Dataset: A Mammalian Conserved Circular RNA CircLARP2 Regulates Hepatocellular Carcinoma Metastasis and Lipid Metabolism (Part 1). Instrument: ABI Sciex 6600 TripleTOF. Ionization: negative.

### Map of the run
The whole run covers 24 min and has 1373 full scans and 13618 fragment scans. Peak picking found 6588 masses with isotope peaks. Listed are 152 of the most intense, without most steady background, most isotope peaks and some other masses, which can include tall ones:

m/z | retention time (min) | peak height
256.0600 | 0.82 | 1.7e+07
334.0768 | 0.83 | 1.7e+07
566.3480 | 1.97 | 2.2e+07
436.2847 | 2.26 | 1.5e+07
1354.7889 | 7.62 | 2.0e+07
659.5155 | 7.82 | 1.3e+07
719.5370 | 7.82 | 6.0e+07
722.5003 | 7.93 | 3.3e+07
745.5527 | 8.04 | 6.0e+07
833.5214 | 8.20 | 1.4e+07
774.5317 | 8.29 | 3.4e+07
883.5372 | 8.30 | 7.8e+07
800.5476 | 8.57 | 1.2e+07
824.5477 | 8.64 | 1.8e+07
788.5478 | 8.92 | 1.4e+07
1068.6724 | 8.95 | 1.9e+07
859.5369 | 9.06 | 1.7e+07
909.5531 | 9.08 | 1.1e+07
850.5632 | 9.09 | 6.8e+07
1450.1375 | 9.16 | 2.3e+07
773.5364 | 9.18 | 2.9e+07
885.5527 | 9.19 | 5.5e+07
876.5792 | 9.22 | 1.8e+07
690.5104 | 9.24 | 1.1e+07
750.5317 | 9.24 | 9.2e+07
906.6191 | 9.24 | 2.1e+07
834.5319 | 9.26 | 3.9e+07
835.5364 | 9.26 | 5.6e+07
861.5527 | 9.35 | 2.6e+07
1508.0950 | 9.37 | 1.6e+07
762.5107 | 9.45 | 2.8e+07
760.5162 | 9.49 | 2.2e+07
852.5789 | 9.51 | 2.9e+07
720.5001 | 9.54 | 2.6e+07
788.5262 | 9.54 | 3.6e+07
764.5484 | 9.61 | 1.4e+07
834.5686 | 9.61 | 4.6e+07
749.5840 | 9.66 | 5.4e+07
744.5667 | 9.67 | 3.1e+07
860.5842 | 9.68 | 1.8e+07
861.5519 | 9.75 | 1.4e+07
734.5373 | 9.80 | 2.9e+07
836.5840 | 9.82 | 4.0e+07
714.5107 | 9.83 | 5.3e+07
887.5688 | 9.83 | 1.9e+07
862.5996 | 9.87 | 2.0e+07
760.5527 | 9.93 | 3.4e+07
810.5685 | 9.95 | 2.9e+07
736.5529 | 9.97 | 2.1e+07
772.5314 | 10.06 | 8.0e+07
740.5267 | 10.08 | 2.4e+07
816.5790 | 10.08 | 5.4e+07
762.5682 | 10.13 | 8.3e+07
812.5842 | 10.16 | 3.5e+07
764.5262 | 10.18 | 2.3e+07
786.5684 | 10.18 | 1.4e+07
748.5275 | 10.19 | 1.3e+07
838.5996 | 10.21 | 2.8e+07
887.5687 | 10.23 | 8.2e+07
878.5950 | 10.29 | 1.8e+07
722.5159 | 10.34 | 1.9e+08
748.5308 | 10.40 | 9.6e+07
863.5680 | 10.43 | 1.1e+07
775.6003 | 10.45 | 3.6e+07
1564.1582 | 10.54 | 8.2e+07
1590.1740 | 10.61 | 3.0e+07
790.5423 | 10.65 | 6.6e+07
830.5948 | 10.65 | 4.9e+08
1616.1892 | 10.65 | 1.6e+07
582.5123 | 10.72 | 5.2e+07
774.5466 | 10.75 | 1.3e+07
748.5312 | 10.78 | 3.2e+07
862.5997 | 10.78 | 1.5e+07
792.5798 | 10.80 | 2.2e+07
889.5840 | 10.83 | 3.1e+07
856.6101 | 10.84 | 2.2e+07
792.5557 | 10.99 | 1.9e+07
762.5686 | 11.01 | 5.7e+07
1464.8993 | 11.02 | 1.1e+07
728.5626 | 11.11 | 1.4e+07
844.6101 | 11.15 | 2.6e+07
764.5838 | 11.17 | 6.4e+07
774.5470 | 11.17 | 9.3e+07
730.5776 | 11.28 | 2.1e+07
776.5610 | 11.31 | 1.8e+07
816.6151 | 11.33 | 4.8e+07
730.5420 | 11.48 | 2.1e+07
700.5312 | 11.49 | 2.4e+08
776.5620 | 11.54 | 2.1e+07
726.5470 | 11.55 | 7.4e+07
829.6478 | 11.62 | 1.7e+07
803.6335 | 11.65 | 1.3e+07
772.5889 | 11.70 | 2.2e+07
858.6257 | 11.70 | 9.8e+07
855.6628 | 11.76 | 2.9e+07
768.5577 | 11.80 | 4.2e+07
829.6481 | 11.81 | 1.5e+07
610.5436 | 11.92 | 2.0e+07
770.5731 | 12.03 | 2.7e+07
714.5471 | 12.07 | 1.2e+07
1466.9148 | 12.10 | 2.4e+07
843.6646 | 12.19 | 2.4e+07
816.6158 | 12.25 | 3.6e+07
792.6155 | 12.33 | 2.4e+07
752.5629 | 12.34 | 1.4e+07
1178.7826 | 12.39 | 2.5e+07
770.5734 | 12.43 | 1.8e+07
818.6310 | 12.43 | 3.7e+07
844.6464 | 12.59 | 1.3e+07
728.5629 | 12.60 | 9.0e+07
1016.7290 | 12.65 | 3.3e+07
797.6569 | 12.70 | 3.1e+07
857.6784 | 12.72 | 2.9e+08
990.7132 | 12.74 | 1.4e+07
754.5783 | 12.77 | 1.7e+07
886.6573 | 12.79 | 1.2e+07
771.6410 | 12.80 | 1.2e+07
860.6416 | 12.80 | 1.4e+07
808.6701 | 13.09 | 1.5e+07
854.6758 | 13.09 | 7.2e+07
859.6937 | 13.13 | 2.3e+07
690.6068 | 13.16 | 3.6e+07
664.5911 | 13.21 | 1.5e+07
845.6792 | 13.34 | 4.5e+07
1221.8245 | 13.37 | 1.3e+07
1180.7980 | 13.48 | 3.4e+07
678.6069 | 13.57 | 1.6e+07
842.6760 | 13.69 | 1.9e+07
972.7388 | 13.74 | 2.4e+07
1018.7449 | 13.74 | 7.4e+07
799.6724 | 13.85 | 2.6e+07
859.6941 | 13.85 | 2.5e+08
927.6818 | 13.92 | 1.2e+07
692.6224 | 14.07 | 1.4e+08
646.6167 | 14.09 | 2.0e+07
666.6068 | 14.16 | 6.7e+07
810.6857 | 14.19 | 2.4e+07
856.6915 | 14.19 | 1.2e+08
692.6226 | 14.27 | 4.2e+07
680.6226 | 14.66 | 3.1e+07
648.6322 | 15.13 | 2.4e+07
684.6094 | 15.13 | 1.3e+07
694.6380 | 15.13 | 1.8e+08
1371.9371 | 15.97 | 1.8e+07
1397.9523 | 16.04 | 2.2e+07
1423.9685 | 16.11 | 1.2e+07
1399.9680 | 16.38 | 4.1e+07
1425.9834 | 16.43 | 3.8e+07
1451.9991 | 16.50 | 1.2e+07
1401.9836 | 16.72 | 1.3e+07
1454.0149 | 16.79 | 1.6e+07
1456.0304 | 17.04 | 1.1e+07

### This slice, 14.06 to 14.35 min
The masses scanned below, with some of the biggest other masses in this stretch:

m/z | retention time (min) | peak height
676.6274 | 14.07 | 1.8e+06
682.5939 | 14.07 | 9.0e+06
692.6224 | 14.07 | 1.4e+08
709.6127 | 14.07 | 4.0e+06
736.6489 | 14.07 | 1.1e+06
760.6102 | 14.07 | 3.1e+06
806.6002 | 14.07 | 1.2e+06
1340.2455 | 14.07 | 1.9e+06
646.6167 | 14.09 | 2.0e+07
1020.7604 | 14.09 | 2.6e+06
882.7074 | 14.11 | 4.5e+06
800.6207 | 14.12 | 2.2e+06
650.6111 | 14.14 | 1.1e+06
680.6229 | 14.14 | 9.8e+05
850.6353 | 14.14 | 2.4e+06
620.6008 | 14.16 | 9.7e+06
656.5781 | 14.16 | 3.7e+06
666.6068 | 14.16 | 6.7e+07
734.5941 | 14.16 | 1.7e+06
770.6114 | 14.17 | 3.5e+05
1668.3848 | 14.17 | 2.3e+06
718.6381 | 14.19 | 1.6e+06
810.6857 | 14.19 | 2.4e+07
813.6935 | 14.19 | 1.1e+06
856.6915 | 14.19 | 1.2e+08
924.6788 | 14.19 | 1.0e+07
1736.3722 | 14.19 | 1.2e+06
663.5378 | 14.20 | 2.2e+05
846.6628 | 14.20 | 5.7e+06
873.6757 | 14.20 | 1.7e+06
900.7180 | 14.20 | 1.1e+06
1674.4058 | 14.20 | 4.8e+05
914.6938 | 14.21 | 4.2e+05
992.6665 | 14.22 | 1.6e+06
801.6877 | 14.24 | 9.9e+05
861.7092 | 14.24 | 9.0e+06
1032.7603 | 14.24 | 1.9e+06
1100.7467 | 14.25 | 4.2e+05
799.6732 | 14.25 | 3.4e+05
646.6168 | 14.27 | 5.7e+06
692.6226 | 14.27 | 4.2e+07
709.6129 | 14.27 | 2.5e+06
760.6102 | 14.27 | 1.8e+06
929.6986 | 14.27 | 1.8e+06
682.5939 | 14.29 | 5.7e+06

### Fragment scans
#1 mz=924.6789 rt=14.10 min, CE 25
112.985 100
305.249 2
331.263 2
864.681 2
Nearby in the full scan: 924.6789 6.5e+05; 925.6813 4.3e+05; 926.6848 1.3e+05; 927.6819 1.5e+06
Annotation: Composition C50H93F3NO10-; not identified further. Another ion of the same compound would help confirm this.

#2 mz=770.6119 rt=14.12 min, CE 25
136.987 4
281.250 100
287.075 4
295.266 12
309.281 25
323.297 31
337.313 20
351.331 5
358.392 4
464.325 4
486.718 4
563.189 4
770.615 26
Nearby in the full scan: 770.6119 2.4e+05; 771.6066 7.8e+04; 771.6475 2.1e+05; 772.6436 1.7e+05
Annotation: Tentative composition C44H85NO7P-. (p = 0.65). Likely class: Glycerophospholipids.
Peak formulas, by exact mass:
- m/z 770.615 C44H85NO7P- (precursor)
- m/z 337.313 C22H41O2-
- m/z 323.297 C21H39O2-
- m/z 309.281 C20H37O2-
- m/z 295.266 C19H35O2-
- m/z 281.250 C18H33O2-

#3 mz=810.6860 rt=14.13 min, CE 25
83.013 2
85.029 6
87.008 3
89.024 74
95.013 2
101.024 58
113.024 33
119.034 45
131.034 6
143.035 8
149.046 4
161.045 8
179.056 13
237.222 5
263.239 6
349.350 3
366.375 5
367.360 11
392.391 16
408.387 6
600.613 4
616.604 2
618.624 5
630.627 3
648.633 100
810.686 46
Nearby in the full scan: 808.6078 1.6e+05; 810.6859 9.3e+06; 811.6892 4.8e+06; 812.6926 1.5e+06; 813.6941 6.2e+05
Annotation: Lipid HexCer 42:1;O2 (C48H93NO8, [M-H]-); chains and positions are not fixed.

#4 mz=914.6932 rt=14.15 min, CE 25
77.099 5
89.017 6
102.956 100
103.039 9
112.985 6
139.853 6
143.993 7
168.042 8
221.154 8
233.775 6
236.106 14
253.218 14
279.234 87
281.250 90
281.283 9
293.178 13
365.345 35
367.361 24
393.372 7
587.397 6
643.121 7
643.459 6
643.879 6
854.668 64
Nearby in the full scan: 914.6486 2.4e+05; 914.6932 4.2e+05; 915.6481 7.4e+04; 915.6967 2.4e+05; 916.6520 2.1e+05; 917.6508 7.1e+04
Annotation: Tentative composition C51H97NO10P-. (p = 0.81). Likely class: Glycerophospholipids.
Peak formulas, by exact mass:
- m/z 854.668 C49H93NO8P- (C2H4O2 lost)
- m/z 643.459 C32H68O10P-
- m/z 281.250 C18H33O2-
- m/z 279.234 C18H31O2-
- m/z 253.218 C16H29O2-
- m/z 236.106 C9H19NO4P-
- m/z 143.993 C4H2NO5-
- m/z 103.039 C4H7O3-

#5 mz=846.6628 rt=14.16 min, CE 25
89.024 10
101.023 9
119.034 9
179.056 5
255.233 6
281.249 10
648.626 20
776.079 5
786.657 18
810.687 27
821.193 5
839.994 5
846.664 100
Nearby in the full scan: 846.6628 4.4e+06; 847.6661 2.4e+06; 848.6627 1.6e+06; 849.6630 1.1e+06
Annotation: Comes out with scan 3, and together they fit one molecule, C48H93NO8, as [M-H]- there and [M+Cl]- here. The ion is then C48H93ClNO8-.

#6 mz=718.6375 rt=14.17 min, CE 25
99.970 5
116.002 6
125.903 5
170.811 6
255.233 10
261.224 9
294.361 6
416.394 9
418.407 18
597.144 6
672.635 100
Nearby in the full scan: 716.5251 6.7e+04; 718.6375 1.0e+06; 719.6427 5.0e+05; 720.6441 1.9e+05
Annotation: Composition C45H84NO5-; not identified further.

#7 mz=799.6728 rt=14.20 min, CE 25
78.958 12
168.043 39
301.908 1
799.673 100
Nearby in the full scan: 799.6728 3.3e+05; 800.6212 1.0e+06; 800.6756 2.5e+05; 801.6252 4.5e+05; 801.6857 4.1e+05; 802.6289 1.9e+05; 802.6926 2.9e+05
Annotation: Composition C46H92N2O6P-; not identified further. (p = 0.95). Likely class: Sphingolipids.
Peak formulas, by exact mass:
- m/z 799.673 C46H92N2O6P- (precursor)
- m/z 168.043 C4H11NO4P-

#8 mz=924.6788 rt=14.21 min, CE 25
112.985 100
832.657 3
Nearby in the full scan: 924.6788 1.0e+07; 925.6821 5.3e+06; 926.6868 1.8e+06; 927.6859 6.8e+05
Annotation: Comes out with scan 3, and the two masses fit one molecule, C48H93NO8, as [M-H]- there and [M+CF3COO]- here. Without that clue: Composition C50H95NNaO12-; not identified further. Another ion of the same compound would help confirm this.

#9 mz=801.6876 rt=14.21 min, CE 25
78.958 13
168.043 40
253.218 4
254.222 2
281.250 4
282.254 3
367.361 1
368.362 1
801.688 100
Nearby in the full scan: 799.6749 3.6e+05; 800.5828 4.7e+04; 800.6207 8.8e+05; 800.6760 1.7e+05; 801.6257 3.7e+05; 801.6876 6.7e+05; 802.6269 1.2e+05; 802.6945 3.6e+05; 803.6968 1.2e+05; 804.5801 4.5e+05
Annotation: A weak lead: SM 41:0;O2, C46H95N2O6P, [M-H]-. (p = 0.66).
Peak formulas, by exact mass:
- m/z 801.688 C46H94N2O6P- (precursor)
- m/z 281.250 C18H33O2-
- m/z 253.218 C16H29O2-
- m/z 168.043 C4H11NO4P-

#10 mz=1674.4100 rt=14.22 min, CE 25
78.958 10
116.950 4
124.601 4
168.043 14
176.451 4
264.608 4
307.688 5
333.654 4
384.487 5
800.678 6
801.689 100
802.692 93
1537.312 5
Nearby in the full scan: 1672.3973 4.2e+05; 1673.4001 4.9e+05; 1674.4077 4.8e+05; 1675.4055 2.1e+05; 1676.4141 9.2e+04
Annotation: Composition C100H189N2O16-; not identified further. Another ion of the same compound would help confirm this. Some main peaks are unassigned, so the spectrum may be mixed.

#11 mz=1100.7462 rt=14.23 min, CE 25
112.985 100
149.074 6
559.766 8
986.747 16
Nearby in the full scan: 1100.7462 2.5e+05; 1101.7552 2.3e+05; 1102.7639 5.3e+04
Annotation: A weak lead: Hex2Cer 43:1;O2, C55H105NO13, [M+CF3COO]-. Another ion of the same compound would help confirm this. (p = 0.59).
Peak formulas, by exact mass:
- m/z 112.985 C2F3O2-

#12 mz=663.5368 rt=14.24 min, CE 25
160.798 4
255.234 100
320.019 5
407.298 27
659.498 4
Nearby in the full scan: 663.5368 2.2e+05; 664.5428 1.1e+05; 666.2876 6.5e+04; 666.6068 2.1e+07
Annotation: Tentative composition C44H71O4-. This scan alone may not settle the call. (p = 0.72).
Peak formulas, by exact mass:
- m/z 407.298 C28H39O2-
- m/z 255.234 C16H31O2-

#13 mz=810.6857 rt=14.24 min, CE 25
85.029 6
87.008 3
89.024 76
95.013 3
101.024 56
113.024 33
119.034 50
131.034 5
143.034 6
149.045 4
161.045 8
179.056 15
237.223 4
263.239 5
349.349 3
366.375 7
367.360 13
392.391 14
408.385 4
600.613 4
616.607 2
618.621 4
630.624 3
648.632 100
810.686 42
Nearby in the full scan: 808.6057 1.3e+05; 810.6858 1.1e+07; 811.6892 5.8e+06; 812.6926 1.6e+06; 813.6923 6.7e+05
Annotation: Lipid HexCer 42:1;O2 (C48H93NO8, [M-H]-); chains and positions are not fixed.

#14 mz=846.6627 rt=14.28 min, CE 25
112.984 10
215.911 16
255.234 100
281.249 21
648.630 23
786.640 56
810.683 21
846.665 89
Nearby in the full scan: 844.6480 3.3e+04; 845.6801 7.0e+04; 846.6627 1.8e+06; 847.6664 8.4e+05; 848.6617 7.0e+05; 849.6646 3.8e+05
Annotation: Elutes with scan 3, and the two masses fit one molecule, C48H93NO8, as [M-H]- there and [M+Cl]- here. From this scan alone: Ion C47H93NO9P-, likely [M+HCOO]- of C46H92NO7P; structure open. (p = 0.82). Likely class: Glycerophospholipids.
Peak formulas, by exact mass:
- m/z 846.665 C47H93NO9P- (precursor)
- m/z 786.640 C45H89NO7P- (C2H4O2 lost)
- m/z 281.249 C18H33O2-
- m/z 255.234 C16H31O2-

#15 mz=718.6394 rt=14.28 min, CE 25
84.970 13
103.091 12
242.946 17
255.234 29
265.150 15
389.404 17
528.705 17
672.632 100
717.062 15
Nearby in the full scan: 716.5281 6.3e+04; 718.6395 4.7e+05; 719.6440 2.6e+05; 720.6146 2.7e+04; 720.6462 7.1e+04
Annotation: Tentative composition C45H84NO5-. This scan alone may not settle the call. (p = 0.72).
Peak formulas, by exact mass:
- m/z 672.632 C44H82NO3- (CH2O2 lost)
- m/z 255.234 C16H31O2-

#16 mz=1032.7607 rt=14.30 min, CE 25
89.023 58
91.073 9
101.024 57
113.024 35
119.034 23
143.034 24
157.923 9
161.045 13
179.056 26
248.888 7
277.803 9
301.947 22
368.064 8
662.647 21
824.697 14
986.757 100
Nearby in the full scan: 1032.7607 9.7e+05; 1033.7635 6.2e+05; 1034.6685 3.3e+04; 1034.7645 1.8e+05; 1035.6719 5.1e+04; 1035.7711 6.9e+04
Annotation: Appears at about the same time as scan 11, and the two masses fit one molecule, C55H105NO13, as [M+CF3COO]- there and [M+HCOO]- here. So this ion is probably C56H106NO15-.

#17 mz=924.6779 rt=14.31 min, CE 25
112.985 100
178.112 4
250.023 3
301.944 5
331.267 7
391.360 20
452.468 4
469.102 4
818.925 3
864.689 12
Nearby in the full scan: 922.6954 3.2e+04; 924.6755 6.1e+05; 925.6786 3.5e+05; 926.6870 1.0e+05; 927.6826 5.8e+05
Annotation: Elutes with scan 3, and together they fit one molecule, C48H93NO8, as [M-H]- there and [M+CF3COO]- here. Going by this scan only: Composition C50H95NNaO12-; not identified further. Another ion of the same compound would help confirm this.

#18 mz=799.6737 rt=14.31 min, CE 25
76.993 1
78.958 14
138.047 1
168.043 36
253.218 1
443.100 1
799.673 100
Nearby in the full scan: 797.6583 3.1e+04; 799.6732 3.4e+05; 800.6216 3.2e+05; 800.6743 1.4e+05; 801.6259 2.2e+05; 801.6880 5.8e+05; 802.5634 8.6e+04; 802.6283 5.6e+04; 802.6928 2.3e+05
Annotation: Ion C46H92N2O6P-, likely [M-H]- of C46H93N2O6P; structure open. (p = 0.72).
Peak formulas, by exact mass:
- m/z 799.673 C46H92N2O6P- (precursor)
- m/z 168.043 C4H11NO4P-

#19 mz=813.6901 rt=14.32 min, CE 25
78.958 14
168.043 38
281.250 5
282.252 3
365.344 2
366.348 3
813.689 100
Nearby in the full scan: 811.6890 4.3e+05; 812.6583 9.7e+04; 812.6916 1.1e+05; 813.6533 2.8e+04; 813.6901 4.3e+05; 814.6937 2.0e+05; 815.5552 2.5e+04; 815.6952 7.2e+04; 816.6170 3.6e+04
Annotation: A weak lead: SM 42:1;O2, C47H95N2O6P, [M-H]-. (p = 0.66).
Peak formulas, by exact mass:
- m/z 813.689 C47H94N2O6P- (precursor)
- m/z 365.344 C24H45O2-
- m/z 281.250 C18H33O2-
- m/z 168.043 C4H11NO4P-

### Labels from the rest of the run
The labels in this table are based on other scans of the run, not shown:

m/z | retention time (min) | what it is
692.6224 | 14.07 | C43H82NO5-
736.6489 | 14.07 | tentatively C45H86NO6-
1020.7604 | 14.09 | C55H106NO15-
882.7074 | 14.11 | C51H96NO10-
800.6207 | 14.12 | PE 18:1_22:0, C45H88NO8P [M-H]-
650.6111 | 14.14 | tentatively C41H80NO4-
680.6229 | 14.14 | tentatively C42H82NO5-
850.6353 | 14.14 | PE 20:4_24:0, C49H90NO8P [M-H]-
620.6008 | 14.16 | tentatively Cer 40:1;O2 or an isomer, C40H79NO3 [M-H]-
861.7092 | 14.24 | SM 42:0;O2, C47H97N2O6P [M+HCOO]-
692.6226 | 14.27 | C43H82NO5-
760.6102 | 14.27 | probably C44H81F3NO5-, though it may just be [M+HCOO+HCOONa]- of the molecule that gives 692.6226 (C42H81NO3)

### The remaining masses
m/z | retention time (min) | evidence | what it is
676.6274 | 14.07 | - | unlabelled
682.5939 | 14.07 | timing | probably [M+Cl]- of the molecule that gives 692.6224 (C42H81NO3)
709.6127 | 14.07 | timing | probably [M+NO3]- of the molecule that gives 692.6224 (C42H81NO3)
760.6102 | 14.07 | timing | probably [M+HCOO+HCOONa]- of the molecule that gives 692.6224 (C42H81NO3)
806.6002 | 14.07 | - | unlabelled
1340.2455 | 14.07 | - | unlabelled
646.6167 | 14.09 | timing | probably [M-H]- of the molecule that gives 692.6224 (C42H81NO3)
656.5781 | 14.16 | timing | probably [M+Cl]- of the molecule that gives 620.6008 (tentatively Cer 40:1;O2 or an isomer)
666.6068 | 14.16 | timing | probably [M+HCOO]- of the molecule that gives 620.6008 (tentatively Cer 40:1;O2 or an isomer)
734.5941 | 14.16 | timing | probably [M+CF3COO]- of the molecule that gives 620.6008 (tentatively Cer 40:1;O2 or an isomer)
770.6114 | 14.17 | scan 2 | tentatively C44H85NO7P-
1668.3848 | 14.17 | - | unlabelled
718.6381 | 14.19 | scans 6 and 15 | probably C45H84NO5-
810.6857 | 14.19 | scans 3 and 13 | likely HexCer 42:1;O2, C48H93NO8 [M-H]-
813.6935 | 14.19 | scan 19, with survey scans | probably an isotope peak of 810.6857, and not the ion that its scan alone suggests
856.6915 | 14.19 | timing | probably [M+HCOO]- of the molecule that gives 810.6857 (likely HexCer 42:1;O2)
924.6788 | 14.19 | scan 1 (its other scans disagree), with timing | probably [M+CF3COO]- of the molecule that gives 810.6857 (likely HexCer 42:1;O2)
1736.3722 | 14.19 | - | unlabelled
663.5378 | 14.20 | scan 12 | tentatively C44H71O4-
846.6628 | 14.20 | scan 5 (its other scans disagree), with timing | probably [M+Cl]- of the molecule that gives 810.6857 (likely HexCer 42:1;O2)
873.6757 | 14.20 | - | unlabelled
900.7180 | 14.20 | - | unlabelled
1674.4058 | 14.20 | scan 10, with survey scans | probably an isotope peak of 1673.3993, and not the ion that its scan alone suggests
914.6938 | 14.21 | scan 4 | tentatively C51H97NO10P-
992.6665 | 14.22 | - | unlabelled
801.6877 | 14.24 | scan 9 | tentatively SM 41:0;O2, C46H95N2O6P [M-H]-
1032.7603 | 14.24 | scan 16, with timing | probably [M+HCOO]- of the molecule that gives 1100.7467 (tentatively Hex2Cer 43:1;O2)
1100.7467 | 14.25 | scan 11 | tentatively Hex2Cer 43:1;O2, C55H105NO13 [M+CF3COO]-
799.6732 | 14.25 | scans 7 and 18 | probably C46H93N2O6P [M-H]-
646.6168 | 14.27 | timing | probably [M-H]- of the molecule that gives 692.6226 (C42H81NO3)
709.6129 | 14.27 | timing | probably [M+NO3]- of the molecule that gives 692.6226 (C42H81NO3)
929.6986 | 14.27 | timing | probably [M+HCOO+HCOONa]- of the molecule that gives 861.7092 (SM 42:0;O2)
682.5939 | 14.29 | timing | probably [M+Cl]- of the molecule that gives 692.6226 (C42H81NO3)

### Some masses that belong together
- At 14.07 min, 5 masses probably come from one molecule, C42H81NO3: 692.6224 [M+HCOO]-, 646.6167 [M-H]-, 682.5939 [M+Cl]-, 709.6127 [M+NO3]- and 760.6102 [M+HCOO+HCOONa]-.
- At 14.16 min, 4 masses probably come from one molecule, tentatively Cer 40:1;O2 or an isomer (C40H79NO3): 620.6008 [M-H]-, 666.6068 [M+HCOO]-, 656.5781 [M+Cl]- and 734.5941 [M+CF3COO]-.
- At 14.19 min, 4 masses probably come from one molecule, likely HexCer 42:1;O2 (C48H93NO8): 810.6857 [M-H]-, 856.6915 [M+HCOO]-, 846.6628 [M+Cl]- and 924.6788 [M+CF3COO]-.
- At 14.24 min, 2 masses probably come from one molecule, SM 42:0;O2 (C47H97N2O6P): 861.7092 [M+HCOO]- and 929.6986 [M+HCOO+HCOONa]-.
- At 14.25 min, 2 masses probably come from one molecule, tentatively Hex2Cer 43:1;O2 (C55H105NO13): 1100.7467 [M+CF3COO]- and 1032.7603 [M+HCOO]-.
- At 14.27 min, 4 masses probably come from one molecule, C42H81NO3: 692.6226 [M+HCOO]-, 646.6168 [M-H]-, 682.5939 [M+Cl]- and 709.6129 [M+NO3]-.